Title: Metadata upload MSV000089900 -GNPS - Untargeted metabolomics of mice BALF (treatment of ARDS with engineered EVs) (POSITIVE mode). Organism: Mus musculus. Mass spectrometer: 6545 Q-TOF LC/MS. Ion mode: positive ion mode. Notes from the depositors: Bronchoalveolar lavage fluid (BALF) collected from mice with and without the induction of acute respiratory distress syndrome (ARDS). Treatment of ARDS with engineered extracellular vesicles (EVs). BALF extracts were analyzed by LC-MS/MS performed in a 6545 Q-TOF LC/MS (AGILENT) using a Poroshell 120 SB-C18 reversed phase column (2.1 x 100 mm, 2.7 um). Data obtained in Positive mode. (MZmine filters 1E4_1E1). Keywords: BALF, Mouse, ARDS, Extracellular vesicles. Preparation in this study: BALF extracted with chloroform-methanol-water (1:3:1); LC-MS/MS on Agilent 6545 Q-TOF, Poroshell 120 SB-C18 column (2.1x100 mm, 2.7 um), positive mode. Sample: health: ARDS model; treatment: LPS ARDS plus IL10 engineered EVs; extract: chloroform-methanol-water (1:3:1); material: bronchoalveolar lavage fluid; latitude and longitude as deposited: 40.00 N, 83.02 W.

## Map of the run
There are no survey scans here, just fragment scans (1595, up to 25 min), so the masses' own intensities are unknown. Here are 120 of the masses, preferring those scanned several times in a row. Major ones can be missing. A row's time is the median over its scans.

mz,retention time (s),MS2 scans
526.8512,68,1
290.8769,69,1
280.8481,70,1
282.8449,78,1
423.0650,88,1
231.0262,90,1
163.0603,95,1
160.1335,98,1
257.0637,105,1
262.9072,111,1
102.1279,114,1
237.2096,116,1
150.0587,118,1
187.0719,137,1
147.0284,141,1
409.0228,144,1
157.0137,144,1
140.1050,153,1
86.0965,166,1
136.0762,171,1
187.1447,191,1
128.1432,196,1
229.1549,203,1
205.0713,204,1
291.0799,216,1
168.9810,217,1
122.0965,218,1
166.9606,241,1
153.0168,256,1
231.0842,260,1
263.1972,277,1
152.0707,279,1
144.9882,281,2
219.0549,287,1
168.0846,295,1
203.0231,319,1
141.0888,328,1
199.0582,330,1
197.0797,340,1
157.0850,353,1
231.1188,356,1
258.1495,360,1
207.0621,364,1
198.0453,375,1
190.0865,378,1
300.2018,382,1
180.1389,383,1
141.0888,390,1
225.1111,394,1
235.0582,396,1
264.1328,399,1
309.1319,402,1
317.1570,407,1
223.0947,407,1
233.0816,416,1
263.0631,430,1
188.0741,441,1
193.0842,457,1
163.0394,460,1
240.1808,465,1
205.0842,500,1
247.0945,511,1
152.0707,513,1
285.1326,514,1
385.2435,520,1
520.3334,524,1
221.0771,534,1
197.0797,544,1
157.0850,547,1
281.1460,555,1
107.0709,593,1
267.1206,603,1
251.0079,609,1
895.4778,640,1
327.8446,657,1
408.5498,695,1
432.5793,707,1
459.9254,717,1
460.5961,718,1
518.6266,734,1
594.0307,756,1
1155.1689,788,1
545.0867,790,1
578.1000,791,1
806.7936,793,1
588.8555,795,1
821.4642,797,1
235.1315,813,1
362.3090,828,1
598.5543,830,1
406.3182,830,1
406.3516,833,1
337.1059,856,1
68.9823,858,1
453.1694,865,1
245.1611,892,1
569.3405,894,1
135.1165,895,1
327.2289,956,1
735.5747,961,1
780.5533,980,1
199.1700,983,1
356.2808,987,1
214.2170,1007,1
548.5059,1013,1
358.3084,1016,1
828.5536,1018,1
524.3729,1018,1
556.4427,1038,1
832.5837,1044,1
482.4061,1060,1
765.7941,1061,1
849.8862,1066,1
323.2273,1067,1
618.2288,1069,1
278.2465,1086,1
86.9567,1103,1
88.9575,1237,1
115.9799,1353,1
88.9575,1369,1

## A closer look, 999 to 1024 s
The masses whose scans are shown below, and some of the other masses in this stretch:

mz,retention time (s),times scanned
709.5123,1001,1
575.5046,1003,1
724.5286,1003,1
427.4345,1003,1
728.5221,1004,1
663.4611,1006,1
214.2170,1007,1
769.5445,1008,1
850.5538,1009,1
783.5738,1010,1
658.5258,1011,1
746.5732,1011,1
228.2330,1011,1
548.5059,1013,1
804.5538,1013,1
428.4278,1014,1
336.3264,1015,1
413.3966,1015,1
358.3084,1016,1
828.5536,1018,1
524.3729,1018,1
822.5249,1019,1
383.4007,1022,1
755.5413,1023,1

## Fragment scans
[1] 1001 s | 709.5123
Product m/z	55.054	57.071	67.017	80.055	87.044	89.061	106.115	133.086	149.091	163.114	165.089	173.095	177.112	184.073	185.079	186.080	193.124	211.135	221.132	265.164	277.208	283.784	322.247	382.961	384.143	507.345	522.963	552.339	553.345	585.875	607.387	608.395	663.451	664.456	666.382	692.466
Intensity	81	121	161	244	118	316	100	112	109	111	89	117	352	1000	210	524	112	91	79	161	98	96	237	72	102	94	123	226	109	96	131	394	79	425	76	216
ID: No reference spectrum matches. No formula scored well. Precursor loses C2H7N to 664.456.

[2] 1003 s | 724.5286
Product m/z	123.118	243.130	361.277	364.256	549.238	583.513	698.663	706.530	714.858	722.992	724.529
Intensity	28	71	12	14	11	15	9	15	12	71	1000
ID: Best ion formula, uncertain: C41H75NO7P+.

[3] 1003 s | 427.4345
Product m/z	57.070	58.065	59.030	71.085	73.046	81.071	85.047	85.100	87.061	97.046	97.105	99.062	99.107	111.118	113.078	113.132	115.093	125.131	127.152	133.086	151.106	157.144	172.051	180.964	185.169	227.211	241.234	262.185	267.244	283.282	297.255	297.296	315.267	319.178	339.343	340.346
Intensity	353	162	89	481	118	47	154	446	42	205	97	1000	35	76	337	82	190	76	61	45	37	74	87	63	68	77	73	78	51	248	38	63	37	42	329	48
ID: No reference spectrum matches. No formula scored well.

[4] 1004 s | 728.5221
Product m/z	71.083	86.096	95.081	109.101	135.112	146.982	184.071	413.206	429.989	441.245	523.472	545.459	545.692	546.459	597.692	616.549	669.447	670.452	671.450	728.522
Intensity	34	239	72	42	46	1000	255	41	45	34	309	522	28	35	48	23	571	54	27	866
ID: Ion C38H76NNaO8P+, likely [M+Na]+ of C38H76NO8P; structure open. Likely class: Glycerophospholipids.
Annotated peaks: m/z 728.522 C38H76NNaO8P+ precursor | m/z 669.447 C35H67NaO8P+ loss of C3H9N | m/z 545.459 C35H61O4+ | m/z 413.206 C19H35NaO6P+ | m/z 146.982 C2H5NaO4P+ | m/z 109.101 C8H13+ | m/z 86.096 C5H12N+

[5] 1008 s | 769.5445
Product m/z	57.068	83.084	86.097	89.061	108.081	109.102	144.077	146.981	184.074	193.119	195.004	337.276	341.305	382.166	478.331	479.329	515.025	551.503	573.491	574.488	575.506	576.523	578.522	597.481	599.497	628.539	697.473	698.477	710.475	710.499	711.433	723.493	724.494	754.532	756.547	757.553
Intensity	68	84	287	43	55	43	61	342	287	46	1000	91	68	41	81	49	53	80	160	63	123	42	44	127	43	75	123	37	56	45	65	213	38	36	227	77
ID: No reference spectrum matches. No formula scored well.

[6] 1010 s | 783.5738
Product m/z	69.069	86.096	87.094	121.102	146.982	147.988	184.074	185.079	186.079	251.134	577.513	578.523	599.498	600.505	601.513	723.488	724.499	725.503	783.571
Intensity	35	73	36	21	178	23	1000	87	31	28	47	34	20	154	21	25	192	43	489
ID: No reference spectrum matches. No formula scored well. Precursor loses C3H9N to 724.499.

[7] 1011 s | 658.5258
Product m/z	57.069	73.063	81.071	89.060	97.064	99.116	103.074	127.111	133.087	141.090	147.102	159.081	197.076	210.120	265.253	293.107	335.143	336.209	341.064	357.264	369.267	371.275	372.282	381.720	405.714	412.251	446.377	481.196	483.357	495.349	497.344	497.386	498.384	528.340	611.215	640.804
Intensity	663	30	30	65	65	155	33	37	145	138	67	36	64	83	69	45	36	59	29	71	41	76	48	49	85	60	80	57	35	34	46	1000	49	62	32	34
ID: Best ion formula, uncertain: C37H72NO8+. Likely class: Carboxylic acids and derivatives.
Annotated peaks: m/z 497.386 C29H53O6+ | m/z 357.264 C20H37O5+ | m/z 265.253 C18H33O+ | m/z 147.102 C7H15O3+ | m/z 97.064 C6H9O+ | m/z 57.069 C4H9+
Possible structures for C37H68O8 [M+NH4]+ (probability): CCCCC(CC)C(=O)OCC(COC(=O)C(CC)CCCC)(COC(=O)C(CC)CCCC)COC(=O)C(CC)CCCC (0.43) | not listed (0.57)

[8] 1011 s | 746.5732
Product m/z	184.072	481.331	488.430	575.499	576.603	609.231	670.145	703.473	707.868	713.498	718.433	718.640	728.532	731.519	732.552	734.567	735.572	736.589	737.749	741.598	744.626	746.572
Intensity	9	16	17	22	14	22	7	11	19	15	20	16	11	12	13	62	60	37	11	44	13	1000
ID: Likely the lipid PC 33:1 (C41H80NO8P, [M+H]+).

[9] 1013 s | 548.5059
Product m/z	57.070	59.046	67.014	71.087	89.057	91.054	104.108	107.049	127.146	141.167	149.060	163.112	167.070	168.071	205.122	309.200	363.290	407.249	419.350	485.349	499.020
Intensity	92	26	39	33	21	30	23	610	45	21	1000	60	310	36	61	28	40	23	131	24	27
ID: Likely Irganox 1076, CCCCCCCCCCCCCCCCCCOC(=O)CCc1cc(C(C)(C)C)c(O)c(C(C)(C)C)c1 or a close isomer (C35H62O3, [M+NH4]+). Likely class: Fatty Acyls.
Annotated peaks: m/z 419.350 C27H47O3+ | m/z 205.122 C13H17O2+ | m/z 167.070 C9H11O3+ | m/z 163.112 C11H15O+ | m/z 149.060 C9H9O2+ | m/z 107.049 C7H7O+ | m/z 57.070 C4H9+

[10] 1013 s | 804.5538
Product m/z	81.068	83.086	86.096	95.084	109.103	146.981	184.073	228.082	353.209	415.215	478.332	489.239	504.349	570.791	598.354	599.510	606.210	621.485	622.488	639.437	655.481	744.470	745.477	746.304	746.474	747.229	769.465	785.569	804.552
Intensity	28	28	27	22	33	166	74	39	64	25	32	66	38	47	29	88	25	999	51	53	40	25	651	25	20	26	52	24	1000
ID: Ion C44H80NNaO8P+, likely [M+Na]+ of C44H80NO8P; structure open. Likely class: Glycerophospholipids.
Annotated peaks: m/z 804.552 C44H80NNaO8P+ precursor | m/z 745.477 C41H71NaO8P+ loss of C3H9N | m/z 655.481 C39H69NaO4P+ | m/z 599.510 C34H73NaO4P+ | m/z 489.239 C25H39NaO6P+

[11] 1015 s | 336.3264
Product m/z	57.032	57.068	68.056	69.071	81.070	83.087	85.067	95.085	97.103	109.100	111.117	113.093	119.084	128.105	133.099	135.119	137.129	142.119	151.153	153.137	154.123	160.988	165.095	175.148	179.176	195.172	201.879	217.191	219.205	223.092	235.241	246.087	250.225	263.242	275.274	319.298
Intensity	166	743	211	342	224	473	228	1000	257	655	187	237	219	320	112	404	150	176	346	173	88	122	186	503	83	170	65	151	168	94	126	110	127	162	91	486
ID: Best ion formula, uncertain: C22H42NO+. A better scan would help confirm this.

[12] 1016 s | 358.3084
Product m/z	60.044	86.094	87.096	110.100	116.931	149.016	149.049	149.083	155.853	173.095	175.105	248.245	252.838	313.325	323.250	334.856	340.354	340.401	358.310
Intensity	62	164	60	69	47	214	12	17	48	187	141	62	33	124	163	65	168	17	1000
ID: Best ion formula, uncertain: C22H41NNaO+. Another ion of the same compound would help confirm this.

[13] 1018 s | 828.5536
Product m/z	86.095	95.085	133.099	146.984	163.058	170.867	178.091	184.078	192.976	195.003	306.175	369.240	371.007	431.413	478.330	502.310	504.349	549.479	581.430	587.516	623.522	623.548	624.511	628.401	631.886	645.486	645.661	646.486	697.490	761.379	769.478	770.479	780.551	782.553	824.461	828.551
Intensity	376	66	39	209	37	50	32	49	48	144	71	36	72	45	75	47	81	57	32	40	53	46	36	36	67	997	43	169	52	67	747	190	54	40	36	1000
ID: Ion C46H80NNaO8P+, likely [M+Na]+ of C46H80NO8P; structure open. Likely class: Glycerophospholipids.
Annotated peaks: m/z 828.551 C46H80NNaO8P+ precursor | m/z 769.478 C43H71NaO8P+ loss of C3H9N | m/z 502.310 C29H45NO4P+ | m/z 195.003 C3H9NaO6P+ | m/z 146.984 C4H4O4P+ | m/z 95.085 C7H11+

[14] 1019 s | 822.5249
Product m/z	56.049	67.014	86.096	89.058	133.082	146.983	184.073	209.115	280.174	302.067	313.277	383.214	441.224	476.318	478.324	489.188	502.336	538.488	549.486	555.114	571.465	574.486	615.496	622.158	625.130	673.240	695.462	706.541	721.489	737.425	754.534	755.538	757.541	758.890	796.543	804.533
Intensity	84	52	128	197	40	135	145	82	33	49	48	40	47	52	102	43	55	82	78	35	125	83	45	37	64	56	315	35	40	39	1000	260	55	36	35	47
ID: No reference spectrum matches. No formula scored well.

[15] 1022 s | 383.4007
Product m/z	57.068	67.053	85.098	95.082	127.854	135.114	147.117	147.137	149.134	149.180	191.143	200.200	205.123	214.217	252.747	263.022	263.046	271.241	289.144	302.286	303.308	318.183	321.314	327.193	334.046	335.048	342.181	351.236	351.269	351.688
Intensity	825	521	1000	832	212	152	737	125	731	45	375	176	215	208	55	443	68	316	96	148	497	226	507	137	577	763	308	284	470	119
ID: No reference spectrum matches. No formula scored well.

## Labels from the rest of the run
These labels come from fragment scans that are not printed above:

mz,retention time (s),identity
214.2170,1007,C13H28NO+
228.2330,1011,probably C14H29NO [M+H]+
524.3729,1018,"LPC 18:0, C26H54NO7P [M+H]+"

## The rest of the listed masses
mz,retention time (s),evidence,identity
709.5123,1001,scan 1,unassigned
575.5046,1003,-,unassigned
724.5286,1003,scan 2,tentatively C41H75NO7P+
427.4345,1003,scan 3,unassigned
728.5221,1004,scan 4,probably C38H76NO8P [M+Na]+
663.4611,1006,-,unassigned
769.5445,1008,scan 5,unassigned
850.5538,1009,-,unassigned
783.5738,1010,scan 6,unassigned
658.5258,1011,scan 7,tentatively C37H72NO8+
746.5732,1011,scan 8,"likely PC 33:1, C41H80NO8P [M+H]+"
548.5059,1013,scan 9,"likely Irganox 1076 or an isomer, C35H62O3 [M+NH4]+, usually a lab contaminant"
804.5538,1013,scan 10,probably C44H80NO8P [M+Na]+
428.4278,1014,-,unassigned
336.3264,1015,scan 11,tentatively C22H42NO+
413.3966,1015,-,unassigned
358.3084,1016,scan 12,tentatively C22H41NNaO+
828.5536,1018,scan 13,probably C46H80NO8P [M+Na]+
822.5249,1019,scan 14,unassigned
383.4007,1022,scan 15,unassigned
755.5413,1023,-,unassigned